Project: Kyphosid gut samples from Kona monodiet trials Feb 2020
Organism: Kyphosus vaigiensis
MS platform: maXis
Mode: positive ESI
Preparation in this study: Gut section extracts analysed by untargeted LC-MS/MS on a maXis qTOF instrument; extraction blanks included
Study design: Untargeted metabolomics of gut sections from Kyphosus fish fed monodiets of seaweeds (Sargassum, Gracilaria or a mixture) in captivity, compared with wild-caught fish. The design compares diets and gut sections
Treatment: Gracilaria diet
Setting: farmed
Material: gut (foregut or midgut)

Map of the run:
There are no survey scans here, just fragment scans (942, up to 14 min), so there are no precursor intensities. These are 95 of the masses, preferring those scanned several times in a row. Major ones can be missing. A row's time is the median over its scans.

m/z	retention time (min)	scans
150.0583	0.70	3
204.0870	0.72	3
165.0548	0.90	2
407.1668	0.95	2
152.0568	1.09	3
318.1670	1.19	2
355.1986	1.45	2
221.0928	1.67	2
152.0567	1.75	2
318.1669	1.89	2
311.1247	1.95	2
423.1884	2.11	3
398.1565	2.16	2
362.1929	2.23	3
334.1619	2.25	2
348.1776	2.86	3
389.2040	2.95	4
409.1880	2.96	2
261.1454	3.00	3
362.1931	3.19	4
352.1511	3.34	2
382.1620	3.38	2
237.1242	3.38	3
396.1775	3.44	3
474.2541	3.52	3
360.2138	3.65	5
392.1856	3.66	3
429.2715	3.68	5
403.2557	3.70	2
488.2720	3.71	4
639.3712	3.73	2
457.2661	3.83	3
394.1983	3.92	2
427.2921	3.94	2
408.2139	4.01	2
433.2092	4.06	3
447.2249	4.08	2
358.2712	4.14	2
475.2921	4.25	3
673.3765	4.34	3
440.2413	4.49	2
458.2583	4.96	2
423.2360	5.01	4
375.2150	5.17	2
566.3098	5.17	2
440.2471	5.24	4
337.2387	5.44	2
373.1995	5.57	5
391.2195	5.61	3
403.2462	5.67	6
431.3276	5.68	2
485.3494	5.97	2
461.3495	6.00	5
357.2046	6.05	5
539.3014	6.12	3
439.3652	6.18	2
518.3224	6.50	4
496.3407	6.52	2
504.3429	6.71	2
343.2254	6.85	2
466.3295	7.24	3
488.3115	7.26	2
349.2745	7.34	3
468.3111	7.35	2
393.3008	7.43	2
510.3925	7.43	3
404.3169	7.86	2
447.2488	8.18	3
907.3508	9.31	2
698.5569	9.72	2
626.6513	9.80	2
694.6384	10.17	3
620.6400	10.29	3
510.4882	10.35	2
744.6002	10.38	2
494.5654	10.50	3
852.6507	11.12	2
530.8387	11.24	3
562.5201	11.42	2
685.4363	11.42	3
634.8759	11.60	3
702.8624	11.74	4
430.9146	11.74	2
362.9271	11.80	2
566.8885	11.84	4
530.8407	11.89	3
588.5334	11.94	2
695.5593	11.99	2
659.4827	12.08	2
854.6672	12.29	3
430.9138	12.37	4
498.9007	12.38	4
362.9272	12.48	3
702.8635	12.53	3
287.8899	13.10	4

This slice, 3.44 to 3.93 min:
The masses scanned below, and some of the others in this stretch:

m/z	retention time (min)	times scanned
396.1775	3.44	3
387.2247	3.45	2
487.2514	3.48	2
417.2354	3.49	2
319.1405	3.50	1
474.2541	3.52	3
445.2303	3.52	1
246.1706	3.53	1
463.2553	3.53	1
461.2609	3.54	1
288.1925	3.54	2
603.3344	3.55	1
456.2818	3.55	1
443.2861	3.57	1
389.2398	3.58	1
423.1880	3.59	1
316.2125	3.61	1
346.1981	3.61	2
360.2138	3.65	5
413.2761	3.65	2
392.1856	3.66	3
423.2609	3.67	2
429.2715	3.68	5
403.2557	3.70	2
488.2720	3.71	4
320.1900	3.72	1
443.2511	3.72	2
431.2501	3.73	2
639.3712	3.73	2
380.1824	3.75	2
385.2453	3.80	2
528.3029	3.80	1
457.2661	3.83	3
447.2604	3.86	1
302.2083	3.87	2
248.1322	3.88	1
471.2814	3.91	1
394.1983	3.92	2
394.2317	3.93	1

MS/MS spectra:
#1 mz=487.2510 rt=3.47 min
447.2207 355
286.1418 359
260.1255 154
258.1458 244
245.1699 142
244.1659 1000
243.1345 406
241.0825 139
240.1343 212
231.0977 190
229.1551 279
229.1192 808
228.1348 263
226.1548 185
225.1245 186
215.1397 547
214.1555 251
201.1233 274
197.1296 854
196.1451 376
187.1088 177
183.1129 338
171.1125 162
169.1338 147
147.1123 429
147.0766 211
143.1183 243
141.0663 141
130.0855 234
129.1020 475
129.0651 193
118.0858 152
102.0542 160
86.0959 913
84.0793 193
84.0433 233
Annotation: By mass alone: 147.1123 C6H15N2O2+, 143.1183 C7H15N2O+, 129.1020 C6H13N2O+, 129.0651 C5H9N2O2+, 86.0959 C5H12N+. No confident formula. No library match.

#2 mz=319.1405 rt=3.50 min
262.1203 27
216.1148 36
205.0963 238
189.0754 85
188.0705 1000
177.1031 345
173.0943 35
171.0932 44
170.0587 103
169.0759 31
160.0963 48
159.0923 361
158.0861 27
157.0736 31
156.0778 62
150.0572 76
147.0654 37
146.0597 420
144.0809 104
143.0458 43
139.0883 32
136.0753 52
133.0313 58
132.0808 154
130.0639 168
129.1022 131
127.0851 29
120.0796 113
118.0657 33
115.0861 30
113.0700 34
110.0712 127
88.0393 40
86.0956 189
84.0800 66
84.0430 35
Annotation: [M+H]+ of C15H18N4O4; probably Asn-Trp, NC(=O)CC(N)C(=O)NC(Cc1c[nH]c2ccccc12)C(=O)O or a near isomer. Confidence 0.70. Class: Carboxylic acids and derivatives.

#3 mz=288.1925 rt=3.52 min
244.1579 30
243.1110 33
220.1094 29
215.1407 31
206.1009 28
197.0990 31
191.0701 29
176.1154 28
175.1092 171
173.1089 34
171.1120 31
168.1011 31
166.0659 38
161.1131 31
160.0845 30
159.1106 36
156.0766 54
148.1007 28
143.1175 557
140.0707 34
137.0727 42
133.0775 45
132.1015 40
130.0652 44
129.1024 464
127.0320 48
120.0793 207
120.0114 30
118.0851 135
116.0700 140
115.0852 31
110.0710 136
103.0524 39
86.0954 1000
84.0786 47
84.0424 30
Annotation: Likely formula C13H25N3O4 ([M+H]+, ion C13H26N3O4+). Confidence 0.93. Class: Polypeptides.
Structure candidates for C13H25N3O4 [M+H]+, most likely first:
- Leu-Gly-Val, CC(C)CC(N)C(=O)NCC(=O)NC(C(=O)O)C(C)C (27%)
- Ile-Gly-Val, CCC(C)C(N)C(=O)NCC(=O)NC(C(=O)O)C(C)C (17%)
- other (56%)

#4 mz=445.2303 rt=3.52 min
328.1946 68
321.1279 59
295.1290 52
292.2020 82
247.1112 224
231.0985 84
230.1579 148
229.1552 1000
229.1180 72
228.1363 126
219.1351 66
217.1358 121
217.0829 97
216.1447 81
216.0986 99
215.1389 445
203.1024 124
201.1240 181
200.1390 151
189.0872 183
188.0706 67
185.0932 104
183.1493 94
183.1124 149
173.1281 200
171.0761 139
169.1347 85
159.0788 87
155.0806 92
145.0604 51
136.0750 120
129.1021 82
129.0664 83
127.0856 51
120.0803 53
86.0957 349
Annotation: Ion formula probably C19H33N4O8+. A better scan would help confirm this. Confidence 0.69.

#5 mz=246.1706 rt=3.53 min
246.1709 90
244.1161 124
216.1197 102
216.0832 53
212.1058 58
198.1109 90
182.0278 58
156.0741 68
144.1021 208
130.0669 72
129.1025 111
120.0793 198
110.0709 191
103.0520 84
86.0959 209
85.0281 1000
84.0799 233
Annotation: Composition C12H24NO4+; not identified further. Confidence 0.99.

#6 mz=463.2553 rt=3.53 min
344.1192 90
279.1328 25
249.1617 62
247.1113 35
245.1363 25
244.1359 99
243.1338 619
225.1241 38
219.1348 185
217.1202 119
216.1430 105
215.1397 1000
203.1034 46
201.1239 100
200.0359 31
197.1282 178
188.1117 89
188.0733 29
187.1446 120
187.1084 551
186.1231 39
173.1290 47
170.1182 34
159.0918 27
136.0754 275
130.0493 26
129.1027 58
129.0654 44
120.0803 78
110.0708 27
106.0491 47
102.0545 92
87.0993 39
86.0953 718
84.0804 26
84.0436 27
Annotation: By mass alone: 136.0754 C8H10NO+, 129.1027 C6H13N2O+, 120.0803 C8H10N+, 102.0545 C4H8NO2+. No confident formula. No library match.

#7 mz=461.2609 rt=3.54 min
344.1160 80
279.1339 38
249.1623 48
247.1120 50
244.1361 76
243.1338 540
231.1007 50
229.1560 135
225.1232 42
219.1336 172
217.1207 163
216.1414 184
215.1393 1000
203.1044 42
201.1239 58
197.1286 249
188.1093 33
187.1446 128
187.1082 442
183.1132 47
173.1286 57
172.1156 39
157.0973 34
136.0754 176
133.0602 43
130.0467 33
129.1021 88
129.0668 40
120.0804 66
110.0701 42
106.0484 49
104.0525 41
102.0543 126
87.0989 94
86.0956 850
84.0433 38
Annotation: Likely formula C20H36N4O8 ([M+H]+, ion C20H37N4O8+). Confidence 0.97. Class: Polypeptides.

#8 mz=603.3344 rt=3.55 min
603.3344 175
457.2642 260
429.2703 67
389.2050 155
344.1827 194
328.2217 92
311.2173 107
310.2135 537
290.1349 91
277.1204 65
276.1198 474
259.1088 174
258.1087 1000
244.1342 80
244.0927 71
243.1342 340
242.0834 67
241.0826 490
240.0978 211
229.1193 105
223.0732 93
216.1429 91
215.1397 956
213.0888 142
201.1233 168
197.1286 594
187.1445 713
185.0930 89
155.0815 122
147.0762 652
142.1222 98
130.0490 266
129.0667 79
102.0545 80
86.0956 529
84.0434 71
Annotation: By mass alone: 155.0815 C7H11N2O2+, 147.0762 C5H11N2O3+, 142.1222 C8H16NO+, 130.0490 C5H8NO3+, 86.0956 C5H12N+. No confident formula. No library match.

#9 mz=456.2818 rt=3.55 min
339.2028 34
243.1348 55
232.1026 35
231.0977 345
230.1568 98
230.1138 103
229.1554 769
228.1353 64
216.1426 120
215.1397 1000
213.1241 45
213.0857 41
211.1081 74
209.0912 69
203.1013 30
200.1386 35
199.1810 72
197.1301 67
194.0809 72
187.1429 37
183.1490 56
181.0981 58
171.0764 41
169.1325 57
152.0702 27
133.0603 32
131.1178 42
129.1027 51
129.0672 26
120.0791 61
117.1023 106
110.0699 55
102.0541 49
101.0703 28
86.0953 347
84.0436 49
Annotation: Composition C21H38N5O6+; not identified further. A better scan would help confirm this.

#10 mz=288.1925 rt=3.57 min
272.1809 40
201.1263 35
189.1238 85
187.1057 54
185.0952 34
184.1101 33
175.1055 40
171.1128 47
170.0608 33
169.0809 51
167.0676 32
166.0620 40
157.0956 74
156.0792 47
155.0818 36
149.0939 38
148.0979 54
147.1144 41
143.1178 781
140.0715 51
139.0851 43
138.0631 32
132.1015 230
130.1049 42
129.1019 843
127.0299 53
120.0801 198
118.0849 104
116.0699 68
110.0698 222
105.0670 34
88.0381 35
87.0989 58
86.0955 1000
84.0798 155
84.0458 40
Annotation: Peaks explained: 129.1019 C6H13N2O+, 86.0955 C5H12N+. Likely formula C13H25N3O4 ([M+H]+, ion C13H26N3O4+). Confidence 0.94.
Structure candidates for C13H25N3O4 [M+H]+, most likely first:
- Gly-Val-Leu, CC(C)CC(NC(=O)C(NC(=O)CN)C(C)C)C(=O)O (10%)
- Gly-Leu-Val, CC(C)CC(NC(=O)CN)C(=O)NC(C(=O)O)C(C)C (8%)
- Leu-Gly-Val, CC(C)CC(N)C(=O)NCC(=O)NC(C(=O)O)C(C)C (7%)
- Gly-Ile-Val, CCC(C)C(NC(=O)CN)C(=O)NC(C(=O)O)C(C)C (6%)
- Gly-Val-Ile, CCC(C)C(NC(=O)C(NC(=O)CN)C(C)C)C(=O)O (5%)
- other (64%)

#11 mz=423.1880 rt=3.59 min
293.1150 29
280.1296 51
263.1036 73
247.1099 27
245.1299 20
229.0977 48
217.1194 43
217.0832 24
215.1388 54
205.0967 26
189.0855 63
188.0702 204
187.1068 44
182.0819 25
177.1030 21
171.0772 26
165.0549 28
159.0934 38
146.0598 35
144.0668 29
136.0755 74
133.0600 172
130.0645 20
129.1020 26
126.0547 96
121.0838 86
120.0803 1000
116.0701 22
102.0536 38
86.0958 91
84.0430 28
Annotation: Likely formula C19H26N4O7 ([M+H]+, ion C19H27N4O7+). Confidence 0.95.
Structure candidates for C19H26N4O7 [M+H]+, most likely first:
- CC(=O)NC(C(=O)NC(Cc1ccccc1)C(=O)NC(CC(N)=O)C(=O)O)C(C)O (in silico) (10%)
- other (90%)

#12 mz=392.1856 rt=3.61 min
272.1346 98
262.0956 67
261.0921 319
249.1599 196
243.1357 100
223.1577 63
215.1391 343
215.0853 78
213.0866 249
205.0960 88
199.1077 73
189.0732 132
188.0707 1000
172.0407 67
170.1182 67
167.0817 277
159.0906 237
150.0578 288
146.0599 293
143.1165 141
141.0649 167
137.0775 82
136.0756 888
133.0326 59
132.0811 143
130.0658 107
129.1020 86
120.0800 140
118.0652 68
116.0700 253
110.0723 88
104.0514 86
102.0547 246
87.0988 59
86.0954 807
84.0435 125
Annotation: Likely formula C16H29N3O6S ([M+H]+, ion C16H30N3O6S+). Confidence 0.90.

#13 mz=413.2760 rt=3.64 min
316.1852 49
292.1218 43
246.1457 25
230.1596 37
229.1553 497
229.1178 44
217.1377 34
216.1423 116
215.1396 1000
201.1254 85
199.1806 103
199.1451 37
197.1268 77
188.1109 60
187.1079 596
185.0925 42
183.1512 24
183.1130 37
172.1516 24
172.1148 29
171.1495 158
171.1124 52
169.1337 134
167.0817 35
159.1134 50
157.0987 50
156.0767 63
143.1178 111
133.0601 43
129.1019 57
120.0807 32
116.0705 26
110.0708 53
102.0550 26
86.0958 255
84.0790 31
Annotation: By mass alone: 171.1495 C9H19N2O+, 169.1337 C9H17N2O+, 143.1178 C7H15N2O+, 129.1019 C6H13N2O+, 86.0958 C5H12N+. No confident formula. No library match.

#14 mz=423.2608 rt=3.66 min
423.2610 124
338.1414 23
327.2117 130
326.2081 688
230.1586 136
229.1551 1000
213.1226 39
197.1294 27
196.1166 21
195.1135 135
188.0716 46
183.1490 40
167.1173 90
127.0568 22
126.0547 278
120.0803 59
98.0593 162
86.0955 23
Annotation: Assigned ions: 229.1551 C11H21N2O3+, 126.0547 C6H8NO2+. Likely formula C21H34N4O5 ([M+H]+, ion C21H35N4O5+). Confidence 0.99. Class: Polypeptides.
Structure candidates for C21H34N4O5 [M+H]+, most likely first:
- CCC(C)C(NC(=O)C1CCCN1C(=O)C1CCCN1C(=O)C1CCCN1)C(=O)O (in silico) (14%)
- CC(C)CC(NC(=O)C1CCCN1C(=O)C1CCCN1C(=O)C1CCCN1)C(=O)O (in silico) (7%)
- other (79%)

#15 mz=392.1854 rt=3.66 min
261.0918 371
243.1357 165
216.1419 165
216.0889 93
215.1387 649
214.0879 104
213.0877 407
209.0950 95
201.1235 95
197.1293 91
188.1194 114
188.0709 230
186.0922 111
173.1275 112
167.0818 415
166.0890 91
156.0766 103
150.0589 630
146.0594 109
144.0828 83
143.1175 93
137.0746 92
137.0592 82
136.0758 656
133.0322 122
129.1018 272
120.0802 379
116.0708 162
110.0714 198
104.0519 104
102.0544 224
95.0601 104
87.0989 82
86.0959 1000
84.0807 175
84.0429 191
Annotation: [M+H]+ of C16H29N3O6S; a weak lead is Ile-Met-Glu, CCC(C)C(N)C(=O)NC(CCSC)C(=O)NC(CCC(=O)O)C(=O)O or something close to it. Confidence 0.50. Class: Polypeptides.

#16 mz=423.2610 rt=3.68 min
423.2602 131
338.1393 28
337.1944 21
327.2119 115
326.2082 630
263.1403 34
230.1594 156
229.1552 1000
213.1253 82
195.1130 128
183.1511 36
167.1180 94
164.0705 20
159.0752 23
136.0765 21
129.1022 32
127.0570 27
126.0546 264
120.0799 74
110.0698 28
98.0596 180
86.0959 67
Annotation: Likely formula C21H34N4O5 ([M+H]+, ion C21H35N4O5+). Confidence 0.99. Class: Polypeptides.
Structure candidates for C21H34N4O5 [M+H]+, most likely first:
- CCC(C)C(NC(=O)C1CCCN1C(=O)C1CCCN1C(=O)C1CCCN1)C(=O)O (in silico) (14%)
- CC(C)CC(NC(=O)C1CCCN1C(=O)C1CCCN1C(=O)C1CCCN1)C(=O)O (in silico) (7%)
- other (79%)

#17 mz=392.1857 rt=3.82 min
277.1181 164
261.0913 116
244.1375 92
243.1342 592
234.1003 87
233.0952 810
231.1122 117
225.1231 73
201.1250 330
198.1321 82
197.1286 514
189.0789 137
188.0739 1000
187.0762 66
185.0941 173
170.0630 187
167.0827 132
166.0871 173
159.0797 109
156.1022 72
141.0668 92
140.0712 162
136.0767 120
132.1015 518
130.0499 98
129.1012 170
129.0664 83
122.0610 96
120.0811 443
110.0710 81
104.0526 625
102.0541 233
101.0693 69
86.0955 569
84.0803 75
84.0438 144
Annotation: Fragments: 243.1342 C11H19N2O4+, 233.0952 C9H17N2O3S+, 188.0739 C8H14NO2S+, 104.0526 C4H10NS+. Likely formula C16H29N3O6S ([M+H]+, ion C16H30N3O6S+). Confidence 0.85.

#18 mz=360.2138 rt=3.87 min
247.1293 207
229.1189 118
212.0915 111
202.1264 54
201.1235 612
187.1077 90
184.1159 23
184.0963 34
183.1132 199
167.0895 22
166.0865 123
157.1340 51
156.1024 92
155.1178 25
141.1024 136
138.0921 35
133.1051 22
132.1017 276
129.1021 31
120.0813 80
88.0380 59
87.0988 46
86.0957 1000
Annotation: Likely formula C16H29N3O6 ([M+H]+, ion C16H30N3O6+). Confidence 0.96.
Structure candidates for C16H29N3O6 [M+H]+, most likely first:
- Ile-Asp-Ile, CCC(C)C(N)C(=O)NC(CC(=O)O)C(=O)NC(C(=O)O)C(C)CC (13%)
- Leu-Asp-Ile, CCC(C)C(NC(=O)C(CC(=O)O)NC(=O)C(N)CC(C)C)C(=O)O (8%)
- Ile-Asp-Leu, CCC(C)C(N)C(=O)NC(CC(=O)O)C(=O)NC(CC(C)C)C(=O)O (6%)
- Leu-Asp-Leu, CC(C)CC(N)C(=O)NC(CC(=O)O)C(=O)NC(CC(C)C)C(=O)O (6%)
- other (67%)

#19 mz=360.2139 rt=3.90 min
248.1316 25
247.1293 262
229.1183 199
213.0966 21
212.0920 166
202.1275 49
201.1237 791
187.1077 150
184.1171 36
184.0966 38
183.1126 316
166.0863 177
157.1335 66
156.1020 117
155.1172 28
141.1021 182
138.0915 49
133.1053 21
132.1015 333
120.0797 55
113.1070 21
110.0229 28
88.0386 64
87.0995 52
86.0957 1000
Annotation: Likely formula C16H29N3O6 ([M+H]+, ion C16H30N3O6+). Confidence 0.97.
Structure candidates for C16H29N3O6 [M+H]+, most likely first:
- Ile-Asp-Ile, CCC(C)C(N)C(=O)NC(CC(=O)O)C(=O)NC(C(=O)O)C(C)CC (13%)
- Leu-Asp-Ile, CCC(C)C(NC(=O)C(CC(=O)O)NC(=O)C(N)CC(C)C)C(=O)O (8%)
- Ile-Asp-Leu, CCC(C)C(N)C(=O)NC(CC(=O)O)C(=O)NC(CC(C)C)C(=O)O (6%)
- Leu-Asp-Leu, CC(C)CC(N)C(=O)NC(CC(=O)O)C(=O)NC(CC(C)C)C(=O)O (6%)
- other (67%)

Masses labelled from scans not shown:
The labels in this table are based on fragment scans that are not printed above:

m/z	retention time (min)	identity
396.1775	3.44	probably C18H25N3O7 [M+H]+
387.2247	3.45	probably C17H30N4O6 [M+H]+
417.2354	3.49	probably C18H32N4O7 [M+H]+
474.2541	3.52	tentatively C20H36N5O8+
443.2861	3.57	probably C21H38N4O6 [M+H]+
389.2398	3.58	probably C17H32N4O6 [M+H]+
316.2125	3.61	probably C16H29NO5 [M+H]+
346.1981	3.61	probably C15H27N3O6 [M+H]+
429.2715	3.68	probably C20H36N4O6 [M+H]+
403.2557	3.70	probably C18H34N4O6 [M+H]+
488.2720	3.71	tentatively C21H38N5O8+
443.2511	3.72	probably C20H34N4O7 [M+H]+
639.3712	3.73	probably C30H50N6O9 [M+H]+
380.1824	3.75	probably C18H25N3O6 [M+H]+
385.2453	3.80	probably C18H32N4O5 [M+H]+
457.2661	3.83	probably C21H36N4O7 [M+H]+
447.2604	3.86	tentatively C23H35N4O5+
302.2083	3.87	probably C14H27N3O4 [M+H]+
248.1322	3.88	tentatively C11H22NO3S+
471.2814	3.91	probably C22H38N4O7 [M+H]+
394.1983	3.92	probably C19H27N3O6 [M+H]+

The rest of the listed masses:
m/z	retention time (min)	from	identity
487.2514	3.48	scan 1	unassigned
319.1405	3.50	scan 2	likely Asn-Trp or an isomer, C15H18N4O4 [M+H]+
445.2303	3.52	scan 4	tentatively C19H33N4O8+
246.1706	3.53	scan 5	C12H24NO4+
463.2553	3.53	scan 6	unassigned
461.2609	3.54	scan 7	probably C20H36N4O8 [M+H]+
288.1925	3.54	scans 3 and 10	probably C13H25N3O4 [M+H]+
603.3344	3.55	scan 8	unassigned
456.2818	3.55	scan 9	probably C21H38N5O6+
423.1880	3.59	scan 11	probably C19H26N4O7 [M+H]+
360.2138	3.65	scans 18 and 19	probably C16H29N3O6 [M+H]+
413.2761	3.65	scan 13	unassigned
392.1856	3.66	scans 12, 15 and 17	tentatively Ile-Met-Glu or an isomer, C16H29N3O6S [M+H]+
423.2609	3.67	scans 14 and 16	probably C21H34N4O5 [M+H]+
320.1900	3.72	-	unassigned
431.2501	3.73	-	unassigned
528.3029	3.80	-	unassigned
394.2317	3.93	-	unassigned